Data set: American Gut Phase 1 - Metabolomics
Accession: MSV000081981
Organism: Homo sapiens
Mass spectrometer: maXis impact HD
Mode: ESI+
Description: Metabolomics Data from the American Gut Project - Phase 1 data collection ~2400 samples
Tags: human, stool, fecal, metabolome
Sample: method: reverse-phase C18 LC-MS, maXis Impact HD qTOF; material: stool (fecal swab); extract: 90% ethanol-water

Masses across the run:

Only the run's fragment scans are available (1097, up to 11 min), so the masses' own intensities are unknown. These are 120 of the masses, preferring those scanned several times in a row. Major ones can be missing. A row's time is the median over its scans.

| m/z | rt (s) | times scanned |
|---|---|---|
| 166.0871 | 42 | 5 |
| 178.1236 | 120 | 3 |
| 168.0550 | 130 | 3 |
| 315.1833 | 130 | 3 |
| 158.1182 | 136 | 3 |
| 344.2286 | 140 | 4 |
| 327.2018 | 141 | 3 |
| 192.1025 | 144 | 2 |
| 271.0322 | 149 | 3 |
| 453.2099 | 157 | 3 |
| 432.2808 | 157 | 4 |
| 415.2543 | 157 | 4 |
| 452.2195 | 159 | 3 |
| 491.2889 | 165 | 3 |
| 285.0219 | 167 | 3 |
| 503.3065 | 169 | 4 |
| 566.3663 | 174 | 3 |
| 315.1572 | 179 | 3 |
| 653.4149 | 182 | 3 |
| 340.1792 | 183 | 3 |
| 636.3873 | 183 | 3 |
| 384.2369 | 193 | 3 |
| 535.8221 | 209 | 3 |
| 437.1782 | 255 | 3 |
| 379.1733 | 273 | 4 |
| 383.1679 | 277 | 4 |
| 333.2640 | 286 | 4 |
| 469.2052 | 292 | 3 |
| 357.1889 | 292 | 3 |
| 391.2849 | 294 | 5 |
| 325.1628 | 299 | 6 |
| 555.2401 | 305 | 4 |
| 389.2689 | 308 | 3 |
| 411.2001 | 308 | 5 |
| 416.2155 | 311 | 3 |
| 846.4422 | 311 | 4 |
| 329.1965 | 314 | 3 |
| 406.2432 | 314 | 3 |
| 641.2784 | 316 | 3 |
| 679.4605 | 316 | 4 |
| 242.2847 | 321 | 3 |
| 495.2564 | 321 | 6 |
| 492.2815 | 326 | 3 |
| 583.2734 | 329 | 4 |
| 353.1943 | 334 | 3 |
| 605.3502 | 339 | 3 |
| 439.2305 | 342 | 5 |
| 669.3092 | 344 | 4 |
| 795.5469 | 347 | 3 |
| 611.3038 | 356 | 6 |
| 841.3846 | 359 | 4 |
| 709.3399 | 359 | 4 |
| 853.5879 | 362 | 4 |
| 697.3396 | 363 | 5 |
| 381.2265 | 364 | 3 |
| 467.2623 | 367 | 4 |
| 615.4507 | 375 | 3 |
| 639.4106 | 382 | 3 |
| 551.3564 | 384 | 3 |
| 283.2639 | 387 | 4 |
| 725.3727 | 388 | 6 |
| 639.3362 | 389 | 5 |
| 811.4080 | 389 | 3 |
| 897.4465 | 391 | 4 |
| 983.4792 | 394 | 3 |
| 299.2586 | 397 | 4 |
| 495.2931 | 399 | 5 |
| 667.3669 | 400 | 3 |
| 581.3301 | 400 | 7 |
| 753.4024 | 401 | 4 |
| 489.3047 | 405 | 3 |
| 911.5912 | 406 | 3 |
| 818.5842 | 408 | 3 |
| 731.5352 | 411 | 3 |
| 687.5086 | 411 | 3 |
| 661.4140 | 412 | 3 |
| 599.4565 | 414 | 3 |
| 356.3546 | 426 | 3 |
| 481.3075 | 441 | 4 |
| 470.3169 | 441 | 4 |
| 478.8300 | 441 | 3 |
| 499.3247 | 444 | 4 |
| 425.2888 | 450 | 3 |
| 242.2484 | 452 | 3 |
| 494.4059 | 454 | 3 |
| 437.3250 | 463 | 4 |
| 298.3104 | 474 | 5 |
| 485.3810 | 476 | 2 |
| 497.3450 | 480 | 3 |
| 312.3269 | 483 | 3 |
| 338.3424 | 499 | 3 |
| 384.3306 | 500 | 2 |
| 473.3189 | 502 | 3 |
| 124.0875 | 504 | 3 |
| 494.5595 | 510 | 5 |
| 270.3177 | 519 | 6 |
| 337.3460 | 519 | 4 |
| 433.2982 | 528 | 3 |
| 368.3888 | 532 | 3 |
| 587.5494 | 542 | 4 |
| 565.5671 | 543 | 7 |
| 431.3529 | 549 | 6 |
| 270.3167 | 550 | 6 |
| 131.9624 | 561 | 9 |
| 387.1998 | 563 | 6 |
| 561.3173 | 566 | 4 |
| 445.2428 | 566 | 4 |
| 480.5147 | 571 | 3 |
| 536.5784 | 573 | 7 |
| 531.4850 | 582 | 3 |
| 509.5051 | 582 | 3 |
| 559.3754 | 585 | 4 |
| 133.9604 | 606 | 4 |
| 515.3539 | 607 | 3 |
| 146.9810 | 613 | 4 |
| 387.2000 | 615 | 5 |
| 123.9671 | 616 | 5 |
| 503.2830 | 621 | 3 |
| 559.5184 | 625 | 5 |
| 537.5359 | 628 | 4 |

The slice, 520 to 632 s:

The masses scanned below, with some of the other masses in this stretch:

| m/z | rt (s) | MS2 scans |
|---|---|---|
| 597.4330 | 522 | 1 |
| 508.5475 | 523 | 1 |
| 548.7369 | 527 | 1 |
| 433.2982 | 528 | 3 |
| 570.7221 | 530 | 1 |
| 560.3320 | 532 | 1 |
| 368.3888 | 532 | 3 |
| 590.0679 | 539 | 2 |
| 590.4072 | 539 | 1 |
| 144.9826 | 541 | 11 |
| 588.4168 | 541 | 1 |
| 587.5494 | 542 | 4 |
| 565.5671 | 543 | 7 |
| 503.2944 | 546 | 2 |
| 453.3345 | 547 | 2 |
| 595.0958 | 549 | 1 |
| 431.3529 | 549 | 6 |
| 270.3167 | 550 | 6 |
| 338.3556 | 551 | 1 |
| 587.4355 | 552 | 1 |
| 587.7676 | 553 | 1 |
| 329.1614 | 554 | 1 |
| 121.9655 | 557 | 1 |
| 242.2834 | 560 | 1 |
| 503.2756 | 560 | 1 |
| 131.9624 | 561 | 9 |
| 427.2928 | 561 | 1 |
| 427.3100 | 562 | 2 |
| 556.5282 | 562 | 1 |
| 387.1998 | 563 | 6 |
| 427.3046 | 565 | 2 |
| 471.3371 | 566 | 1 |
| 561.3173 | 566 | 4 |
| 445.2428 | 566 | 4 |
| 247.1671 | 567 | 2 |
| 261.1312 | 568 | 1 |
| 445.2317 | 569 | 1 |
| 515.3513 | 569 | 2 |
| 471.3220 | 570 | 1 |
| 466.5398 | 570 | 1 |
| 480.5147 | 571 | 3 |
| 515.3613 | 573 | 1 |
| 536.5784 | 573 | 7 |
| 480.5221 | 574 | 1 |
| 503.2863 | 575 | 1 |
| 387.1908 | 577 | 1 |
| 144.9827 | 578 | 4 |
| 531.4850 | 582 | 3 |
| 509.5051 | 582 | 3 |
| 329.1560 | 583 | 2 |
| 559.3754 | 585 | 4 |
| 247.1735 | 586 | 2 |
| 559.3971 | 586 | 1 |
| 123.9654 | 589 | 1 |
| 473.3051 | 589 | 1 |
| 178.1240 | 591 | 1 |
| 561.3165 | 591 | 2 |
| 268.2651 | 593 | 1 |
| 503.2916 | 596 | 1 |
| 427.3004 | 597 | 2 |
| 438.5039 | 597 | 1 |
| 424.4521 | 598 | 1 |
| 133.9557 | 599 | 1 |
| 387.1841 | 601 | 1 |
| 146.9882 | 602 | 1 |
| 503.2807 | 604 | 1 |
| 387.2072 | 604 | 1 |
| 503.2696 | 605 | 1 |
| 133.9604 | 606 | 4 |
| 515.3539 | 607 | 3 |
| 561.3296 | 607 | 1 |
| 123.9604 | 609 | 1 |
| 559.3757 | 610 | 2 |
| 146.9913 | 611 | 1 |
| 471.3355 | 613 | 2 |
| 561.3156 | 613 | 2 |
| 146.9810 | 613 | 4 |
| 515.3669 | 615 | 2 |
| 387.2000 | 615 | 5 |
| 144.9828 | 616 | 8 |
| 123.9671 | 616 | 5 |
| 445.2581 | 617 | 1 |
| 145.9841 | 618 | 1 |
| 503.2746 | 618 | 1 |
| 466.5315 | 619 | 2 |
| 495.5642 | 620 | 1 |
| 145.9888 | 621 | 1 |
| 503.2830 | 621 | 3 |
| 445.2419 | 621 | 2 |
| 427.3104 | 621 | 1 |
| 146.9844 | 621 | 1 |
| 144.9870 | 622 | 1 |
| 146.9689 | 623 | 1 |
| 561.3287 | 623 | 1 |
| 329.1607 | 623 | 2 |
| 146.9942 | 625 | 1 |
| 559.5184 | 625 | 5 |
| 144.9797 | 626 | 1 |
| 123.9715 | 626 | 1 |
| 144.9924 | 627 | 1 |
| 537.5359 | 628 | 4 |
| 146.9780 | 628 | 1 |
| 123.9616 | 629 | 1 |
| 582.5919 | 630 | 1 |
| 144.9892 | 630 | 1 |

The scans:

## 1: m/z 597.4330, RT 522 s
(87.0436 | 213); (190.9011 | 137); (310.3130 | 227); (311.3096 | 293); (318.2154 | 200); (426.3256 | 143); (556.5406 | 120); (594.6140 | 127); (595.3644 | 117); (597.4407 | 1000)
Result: Fragments with one fitting formula: 87.0436 C4H7O2+.

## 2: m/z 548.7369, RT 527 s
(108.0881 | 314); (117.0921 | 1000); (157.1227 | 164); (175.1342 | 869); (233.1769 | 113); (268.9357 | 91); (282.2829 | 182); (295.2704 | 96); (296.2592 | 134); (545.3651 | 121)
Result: Fragments with one fitting formula: 157.1227 C9H17O2+.

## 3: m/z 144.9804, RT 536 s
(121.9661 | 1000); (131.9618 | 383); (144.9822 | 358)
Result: Likely inorganic or metal-containing ion. (p = 0.80)

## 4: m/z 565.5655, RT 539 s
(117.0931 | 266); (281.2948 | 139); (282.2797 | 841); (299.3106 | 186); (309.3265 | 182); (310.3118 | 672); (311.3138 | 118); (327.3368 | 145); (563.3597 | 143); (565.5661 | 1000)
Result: Likely N-[2-(hexadecanoylamino)ethyl]octadecanamide, CCCCCCCCCCCCCCCCCC(=O)NCCNC(=O)CCCCCCCCCCCCCCC or a close isomer (C36H72N2O2, [M+H]+).

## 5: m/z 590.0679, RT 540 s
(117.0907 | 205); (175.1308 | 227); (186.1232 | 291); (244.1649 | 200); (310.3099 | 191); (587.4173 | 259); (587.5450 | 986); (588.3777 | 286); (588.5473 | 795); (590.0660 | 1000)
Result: Likely inorganic or metal-containing ion. A better scan would help confirm this. (p = 0.78)

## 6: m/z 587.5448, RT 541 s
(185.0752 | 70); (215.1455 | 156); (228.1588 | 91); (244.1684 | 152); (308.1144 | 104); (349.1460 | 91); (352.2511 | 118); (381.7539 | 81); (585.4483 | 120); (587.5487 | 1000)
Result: Comes out with scan 4, and the two masses fit one molecule, C36H72N2O2, as [M+H]+ there and [M+Na]+ here. That would make the ion C36H72N2NaO2+.

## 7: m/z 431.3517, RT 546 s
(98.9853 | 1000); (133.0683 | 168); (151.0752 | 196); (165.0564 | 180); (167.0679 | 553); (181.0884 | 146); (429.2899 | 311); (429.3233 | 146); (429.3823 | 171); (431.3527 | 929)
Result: Tentative composition C28H47O3+. Some main peaks are unassigned, so the spectrum may be mixed.

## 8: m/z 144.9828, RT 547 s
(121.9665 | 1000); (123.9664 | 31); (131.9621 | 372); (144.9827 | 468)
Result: Likely inorganic or metal-containing ion. (p = 0.80)

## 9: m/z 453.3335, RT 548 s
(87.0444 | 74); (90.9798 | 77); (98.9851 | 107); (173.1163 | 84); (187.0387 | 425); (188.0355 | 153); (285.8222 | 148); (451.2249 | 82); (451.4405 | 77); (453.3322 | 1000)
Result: Tentative composition C30H45O3+. A better scan would help confirm this.

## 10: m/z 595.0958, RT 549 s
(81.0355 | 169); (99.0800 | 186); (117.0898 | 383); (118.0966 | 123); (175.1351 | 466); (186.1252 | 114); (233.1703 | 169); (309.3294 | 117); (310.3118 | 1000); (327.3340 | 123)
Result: Fragments with one fitting formula: 118.0966 C4H12N3O+.

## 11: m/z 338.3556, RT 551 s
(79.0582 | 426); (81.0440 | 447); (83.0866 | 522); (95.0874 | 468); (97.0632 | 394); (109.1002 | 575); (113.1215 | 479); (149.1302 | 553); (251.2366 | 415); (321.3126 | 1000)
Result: Fragments with one fitting formula: 109.1002 C8H13+, 81.0440 C4H5N2+.

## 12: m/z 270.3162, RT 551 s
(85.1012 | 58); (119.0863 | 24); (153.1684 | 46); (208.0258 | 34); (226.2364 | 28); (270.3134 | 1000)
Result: The ion is C18H40N+.

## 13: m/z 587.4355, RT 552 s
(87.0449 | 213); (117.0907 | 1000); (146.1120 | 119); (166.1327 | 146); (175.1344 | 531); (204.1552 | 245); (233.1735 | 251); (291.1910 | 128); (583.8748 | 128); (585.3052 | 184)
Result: Fragments with one fitting formula: 166.1327 C9H16N3+, 87.0449 C4H7O2+.

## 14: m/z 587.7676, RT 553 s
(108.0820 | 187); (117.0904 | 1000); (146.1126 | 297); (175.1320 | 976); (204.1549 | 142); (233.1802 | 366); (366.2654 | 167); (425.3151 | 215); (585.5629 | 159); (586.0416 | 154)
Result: No confident match or formula.

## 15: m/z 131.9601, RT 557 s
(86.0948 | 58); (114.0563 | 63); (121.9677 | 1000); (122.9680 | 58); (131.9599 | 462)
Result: Likely inorganic or metal-containing ion. A better scan would help confirm this. (p = 0.69)

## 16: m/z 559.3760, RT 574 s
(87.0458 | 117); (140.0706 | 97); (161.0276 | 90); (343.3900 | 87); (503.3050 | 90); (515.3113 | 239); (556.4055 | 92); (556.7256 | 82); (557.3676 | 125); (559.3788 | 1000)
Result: Fragments with one fitting formula: 140.0706 C7H10NO2+.

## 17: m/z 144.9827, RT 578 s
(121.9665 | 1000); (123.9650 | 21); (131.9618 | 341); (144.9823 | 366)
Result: Likely inorganic or metal-containing ion. (p = 0.80)

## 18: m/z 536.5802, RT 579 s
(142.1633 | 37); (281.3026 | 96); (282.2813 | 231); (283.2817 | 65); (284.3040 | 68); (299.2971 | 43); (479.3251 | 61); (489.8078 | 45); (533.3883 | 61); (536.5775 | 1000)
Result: Tentative composition C36H74NO+. A better scan would help confirm this.

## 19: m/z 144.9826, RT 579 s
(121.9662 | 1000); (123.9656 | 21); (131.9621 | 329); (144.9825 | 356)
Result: Likely inorganic or metal-containing ion. (p = 0.80)

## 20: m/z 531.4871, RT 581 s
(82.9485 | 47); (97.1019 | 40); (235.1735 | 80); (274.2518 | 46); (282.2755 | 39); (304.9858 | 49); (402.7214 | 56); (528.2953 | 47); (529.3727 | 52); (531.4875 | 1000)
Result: Tentative composition C32H64N2NaO2+. This ion alone may not settle the call.

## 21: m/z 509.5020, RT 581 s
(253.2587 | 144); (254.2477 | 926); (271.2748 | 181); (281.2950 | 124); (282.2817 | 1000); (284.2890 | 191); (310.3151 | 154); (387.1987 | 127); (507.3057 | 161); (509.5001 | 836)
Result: Tentative composition C32H65N2O2+. A better scan would help confirm this.

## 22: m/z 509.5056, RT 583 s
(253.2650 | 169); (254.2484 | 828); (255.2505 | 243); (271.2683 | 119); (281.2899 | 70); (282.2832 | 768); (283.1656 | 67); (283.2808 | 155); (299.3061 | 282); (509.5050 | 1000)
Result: Tentative composition C32H65N2O2+. A better scan would help confirm this.

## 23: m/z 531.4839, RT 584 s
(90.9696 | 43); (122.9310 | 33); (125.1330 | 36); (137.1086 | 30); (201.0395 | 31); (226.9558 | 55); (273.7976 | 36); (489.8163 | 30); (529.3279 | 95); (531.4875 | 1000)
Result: Tentative composition C32H64N2NaO2+. This ion alone may not settle the call.

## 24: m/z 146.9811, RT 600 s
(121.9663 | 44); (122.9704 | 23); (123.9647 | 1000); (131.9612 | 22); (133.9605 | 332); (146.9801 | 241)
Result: Likely inorganic or metal-containing ion. (p = 0.80)

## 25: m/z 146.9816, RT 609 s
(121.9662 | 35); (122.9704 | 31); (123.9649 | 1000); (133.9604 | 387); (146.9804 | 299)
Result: Likely inorganic or metal-containing ion. (p = 0.80)

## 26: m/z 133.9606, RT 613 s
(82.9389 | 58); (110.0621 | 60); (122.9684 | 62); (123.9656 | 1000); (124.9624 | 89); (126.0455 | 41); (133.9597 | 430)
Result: Likely inorganic or metal-containing ion. (p = 0.80)

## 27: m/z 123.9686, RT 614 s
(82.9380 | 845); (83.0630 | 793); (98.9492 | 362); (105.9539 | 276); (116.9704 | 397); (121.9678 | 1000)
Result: Likely inorganic or metal-containing ion. (p = 0.65)

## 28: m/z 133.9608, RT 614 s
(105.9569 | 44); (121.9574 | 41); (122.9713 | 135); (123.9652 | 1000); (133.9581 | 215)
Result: Likely inorganic or metal-containing ion. A better scan would help confirm this. (p = 0.78)

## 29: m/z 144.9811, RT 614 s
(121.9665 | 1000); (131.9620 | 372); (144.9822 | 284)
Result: Likely inorganic or metal-containing ion. (p = 0.80)

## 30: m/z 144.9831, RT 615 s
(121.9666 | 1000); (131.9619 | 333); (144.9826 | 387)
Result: Tentative composition C5H2N2NaS+. A better scan would help confirm this. Some main peaks are unassigned, so the spectrum may be mixed.

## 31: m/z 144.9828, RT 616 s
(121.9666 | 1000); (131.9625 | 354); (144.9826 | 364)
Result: Likely inorganic or metal-containing ion. (p = 0.80)

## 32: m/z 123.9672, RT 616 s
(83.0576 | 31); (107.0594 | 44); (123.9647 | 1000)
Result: Likely inorganic or metal-containing ion. A better scan would help confirm this. (p = 0.66)

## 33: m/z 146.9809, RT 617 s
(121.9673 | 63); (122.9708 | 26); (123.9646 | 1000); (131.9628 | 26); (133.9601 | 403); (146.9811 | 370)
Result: Likely inorganic or metal-containing ion. (p = 0.80)

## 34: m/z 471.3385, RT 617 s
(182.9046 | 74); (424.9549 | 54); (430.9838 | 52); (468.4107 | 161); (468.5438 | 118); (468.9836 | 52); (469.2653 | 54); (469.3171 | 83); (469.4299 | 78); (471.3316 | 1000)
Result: Unknown.

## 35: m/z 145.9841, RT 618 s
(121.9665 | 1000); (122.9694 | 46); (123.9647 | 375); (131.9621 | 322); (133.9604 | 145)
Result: Likely inorganic or metal-containing ion. (p = 0.80)

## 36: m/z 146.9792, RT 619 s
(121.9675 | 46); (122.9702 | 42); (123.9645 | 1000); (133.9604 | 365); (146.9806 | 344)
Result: Likely inorganic or metal-containing ion. (p = 0.80)

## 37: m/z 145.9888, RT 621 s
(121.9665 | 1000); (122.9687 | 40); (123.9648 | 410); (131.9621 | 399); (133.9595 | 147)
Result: Likely inorganic or metal-containing ion. (p = 0.80)

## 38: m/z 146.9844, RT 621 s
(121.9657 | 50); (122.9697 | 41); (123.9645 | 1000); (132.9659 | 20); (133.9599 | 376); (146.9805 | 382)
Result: Likely inorganic or metal-containing ion. (p = 0.80)

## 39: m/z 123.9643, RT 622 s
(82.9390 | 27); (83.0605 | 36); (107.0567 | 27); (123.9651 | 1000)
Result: Likely inorganic or metal-containing ion. A better scan would help confirm this. (p = 0.72)

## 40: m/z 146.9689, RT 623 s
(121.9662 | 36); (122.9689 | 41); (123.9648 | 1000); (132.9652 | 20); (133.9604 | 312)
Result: Likely inorganic or metal-containing ion. (p = 0.80)

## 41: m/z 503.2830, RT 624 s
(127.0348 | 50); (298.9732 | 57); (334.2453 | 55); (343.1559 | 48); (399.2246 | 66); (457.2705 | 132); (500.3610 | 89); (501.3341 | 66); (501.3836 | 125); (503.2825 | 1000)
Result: No annotation.

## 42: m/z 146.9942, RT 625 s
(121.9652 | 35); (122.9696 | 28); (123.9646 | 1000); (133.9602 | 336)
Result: Likely inorganic or metal-containing ion. (p = 0.80)

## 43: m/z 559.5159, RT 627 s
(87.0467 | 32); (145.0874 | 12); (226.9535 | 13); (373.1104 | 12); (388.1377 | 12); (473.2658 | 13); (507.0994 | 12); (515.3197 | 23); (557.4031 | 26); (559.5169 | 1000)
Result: Tentative composition C34H68N2NaO2+. This ion alone may not settle the call.

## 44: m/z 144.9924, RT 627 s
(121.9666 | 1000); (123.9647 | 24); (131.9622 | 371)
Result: Likely inorganic or metal-containing ion. (p = 0.80)

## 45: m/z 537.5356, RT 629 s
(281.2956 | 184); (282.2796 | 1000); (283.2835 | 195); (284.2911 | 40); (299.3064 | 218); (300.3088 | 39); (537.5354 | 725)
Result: Tentatively N-[2-(hexadecanoylamino)ethyl]hexadecanamide, CCCCCCCCCCCCCCCC(=O)NCCNC(=O)CCCCCCCCCCCCCCC or a related isomer (C34H68N2O2, [M+H]+). (p = 0.68). Likely class: Fatty Acyls.
Fragment ions:
- 537.5354 C34H69N2O2+ precursor
- 299.3064 C18H39N2O+
- 282.2796 C18H36NO+
- 281.2956 C18H37N2+

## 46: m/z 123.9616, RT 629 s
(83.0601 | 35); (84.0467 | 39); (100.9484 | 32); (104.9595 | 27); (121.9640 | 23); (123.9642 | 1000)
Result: Likely inorganic or metal-containing ion. A better scan would help confirm this. (p = 0.51)

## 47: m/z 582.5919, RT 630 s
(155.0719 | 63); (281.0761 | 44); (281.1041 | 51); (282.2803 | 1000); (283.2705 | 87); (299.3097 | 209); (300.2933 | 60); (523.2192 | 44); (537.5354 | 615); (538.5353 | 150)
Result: Tentatively N-[2-(hexadecanoylamino)ethyl]octadecanamide, CCCCCCCCCCCCCCCCCC(=O)NCCNC(=O)CCCCCCCCCCCCCCC or a related isomer (C36H72N2O2, [M+NH4]+). A better scan would help confirm this. (p = 0.67).
Fragment ions:
- 537.5354 C34H69N2O2+ (loss of C2H7N)
- 282.2803 C18H36NO+

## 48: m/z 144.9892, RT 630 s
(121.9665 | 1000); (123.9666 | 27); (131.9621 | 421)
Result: Likely inorganic or metal-containing ion. (p = 0.80)

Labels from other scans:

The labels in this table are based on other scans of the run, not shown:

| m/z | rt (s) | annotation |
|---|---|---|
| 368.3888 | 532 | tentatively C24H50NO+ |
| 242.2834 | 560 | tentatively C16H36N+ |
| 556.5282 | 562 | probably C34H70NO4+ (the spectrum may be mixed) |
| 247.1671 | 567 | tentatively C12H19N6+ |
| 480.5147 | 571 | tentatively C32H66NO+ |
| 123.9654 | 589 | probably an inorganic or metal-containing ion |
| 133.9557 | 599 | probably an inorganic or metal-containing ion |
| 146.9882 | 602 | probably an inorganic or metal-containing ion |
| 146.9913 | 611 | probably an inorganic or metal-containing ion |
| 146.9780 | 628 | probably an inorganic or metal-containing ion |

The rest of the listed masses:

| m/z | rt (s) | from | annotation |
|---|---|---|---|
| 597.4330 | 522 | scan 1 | unassigned |
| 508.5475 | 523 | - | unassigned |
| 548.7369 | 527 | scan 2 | unassigned |
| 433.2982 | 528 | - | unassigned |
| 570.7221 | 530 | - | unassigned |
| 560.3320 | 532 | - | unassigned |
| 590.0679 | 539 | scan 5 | probably an inorganic or metal-containing ion |
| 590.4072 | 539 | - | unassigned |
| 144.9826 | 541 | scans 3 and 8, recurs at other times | probably an inorganic or metal-containing ion (perhaps background, or a peak's tail) |
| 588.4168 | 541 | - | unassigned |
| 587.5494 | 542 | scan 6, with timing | probably [M+Na]+ of the molecule that gives 565.5671 (likely N-[2-(hexadecanoylamino)ethyl]octadecanamide or an isomer), usually a lab contaminant |
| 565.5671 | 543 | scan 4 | likely N-[2-(hexadecanoylamino)ethyl]octadecanamide or an isomer, C36H72N2O2 [M+H]+, usually a lab contaminant |
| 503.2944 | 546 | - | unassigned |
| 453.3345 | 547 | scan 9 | tentatively C30H45O3+ |
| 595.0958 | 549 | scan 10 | unassigned |
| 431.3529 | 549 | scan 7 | tentatively C28H47O3+ (the spectrum may be mixed) |
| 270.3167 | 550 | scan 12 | probably C18H40N+ |
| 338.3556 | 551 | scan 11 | unassigned |
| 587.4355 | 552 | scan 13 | unassigned |
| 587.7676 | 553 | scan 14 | unassigned |
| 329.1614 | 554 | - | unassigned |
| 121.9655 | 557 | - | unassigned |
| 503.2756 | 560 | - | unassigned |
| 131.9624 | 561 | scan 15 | probably an inorganic or metal-containing ion |
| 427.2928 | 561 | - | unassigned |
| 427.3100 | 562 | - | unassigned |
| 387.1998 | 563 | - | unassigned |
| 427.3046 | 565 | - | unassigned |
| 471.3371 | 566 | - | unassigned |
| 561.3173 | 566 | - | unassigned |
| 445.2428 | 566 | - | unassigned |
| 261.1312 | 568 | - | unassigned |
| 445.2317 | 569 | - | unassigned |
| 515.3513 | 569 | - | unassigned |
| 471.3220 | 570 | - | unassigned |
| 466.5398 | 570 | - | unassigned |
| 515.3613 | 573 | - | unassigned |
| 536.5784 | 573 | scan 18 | tentatively C36H74NO+ |
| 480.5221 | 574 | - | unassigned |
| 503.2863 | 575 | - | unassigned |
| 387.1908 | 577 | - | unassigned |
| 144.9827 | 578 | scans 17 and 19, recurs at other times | probably an inorganic or metal-containing ion (perhaps background, or a peak's tail) |
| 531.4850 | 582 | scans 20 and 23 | tentatively C32H64N2NaO2+ |
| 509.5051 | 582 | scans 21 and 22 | tentatively C32H65N2O2+ |
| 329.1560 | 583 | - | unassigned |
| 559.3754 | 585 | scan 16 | unassigned |
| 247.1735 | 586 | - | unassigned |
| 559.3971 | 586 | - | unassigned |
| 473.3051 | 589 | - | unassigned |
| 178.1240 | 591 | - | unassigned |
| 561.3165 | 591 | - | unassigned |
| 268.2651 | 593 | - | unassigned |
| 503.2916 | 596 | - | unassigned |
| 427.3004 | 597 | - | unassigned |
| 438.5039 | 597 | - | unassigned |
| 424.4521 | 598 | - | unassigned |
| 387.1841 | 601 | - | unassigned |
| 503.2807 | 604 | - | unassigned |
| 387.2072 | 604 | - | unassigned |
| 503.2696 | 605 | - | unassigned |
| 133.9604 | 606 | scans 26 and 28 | probably an inorganic or metal-containing ion |
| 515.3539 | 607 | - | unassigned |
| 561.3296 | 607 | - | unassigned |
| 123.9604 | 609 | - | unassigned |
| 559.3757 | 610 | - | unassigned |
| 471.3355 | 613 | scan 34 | unassigned |
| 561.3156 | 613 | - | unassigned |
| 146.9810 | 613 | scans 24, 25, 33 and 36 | probably an inorganic or metal-containing ion |
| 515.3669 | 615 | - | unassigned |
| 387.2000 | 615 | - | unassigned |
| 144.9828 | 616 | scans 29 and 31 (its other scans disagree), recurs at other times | probably an inorganic or metal-containing ion (perhaps background, or a peak's tail) |
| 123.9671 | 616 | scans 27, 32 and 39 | probably an inorganic or metal-containing ion |
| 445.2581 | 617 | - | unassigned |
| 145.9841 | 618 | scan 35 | probably an inorganic or metal-containing ion |
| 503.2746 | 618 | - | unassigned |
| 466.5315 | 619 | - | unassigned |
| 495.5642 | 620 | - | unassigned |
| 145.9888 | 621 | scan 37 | probably an inorganic or metal-containing ion |
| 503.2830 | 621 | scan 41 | unassigned |
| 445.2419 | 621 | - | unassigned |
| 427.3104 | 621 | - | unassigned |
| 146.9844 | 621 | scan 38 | probably an inorganic or metal-containing ion |
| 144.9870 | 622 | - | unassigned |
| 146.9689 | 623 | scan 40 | probably an inorganic or metal-containing ion |
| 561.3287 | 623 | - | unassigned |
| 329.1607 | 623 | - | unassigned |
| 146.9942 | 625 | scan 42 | probably an inorganic or metal-containing ion |
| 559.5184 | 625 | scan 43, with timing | probably [M+Na]+ of the molecule that gives 537.5359 (tentatively N-[2-(hexadecanoylamino)ethyl]hexadecanamide or an isomer), usually a lab contaminant |
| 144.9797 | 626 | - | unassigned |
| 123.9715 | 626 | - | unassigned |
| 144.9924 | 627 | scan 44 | probably an inorganic or metal-containing ion |
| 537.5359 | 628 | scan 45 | tentatively N-[2-(hexadecanoylamino)ethyl]hexadecanamide or an isomer, C34H68N2O2 [M+H]+, usually a lab contaminant |
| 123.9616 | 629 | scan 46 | probably an inorganic or metal-containing ion |
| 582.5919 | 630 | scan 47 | tentatively N-[2-(hexadecanoylamino)ethyl]octadecanamide or an isomer, C36H72N2O2 [M+NH4]+, usually a lab contaminant |
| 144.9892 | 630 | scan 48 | probably an inorganic or metal-containing ion |

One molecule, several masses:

- At 543 s, 2 masses probably come from one molecule, likely N-[2-(hexadecanoylamino)ethyl]octadecanamide or an isomer (C36H72N2O2), usually a lab contaminant: 565.5671 [M+H]+ and 587.5494 [M+Na]+.
- At 628 s, 2 masses probably come from one molecule, tentatively N-[2-(hexadecanoylamino)ethyl]hexadecanamide or an isomer (C34H68N2O2), usually a lab contaminant: 537.5359 [M+H]+ and 559.5184 [M+Na]+.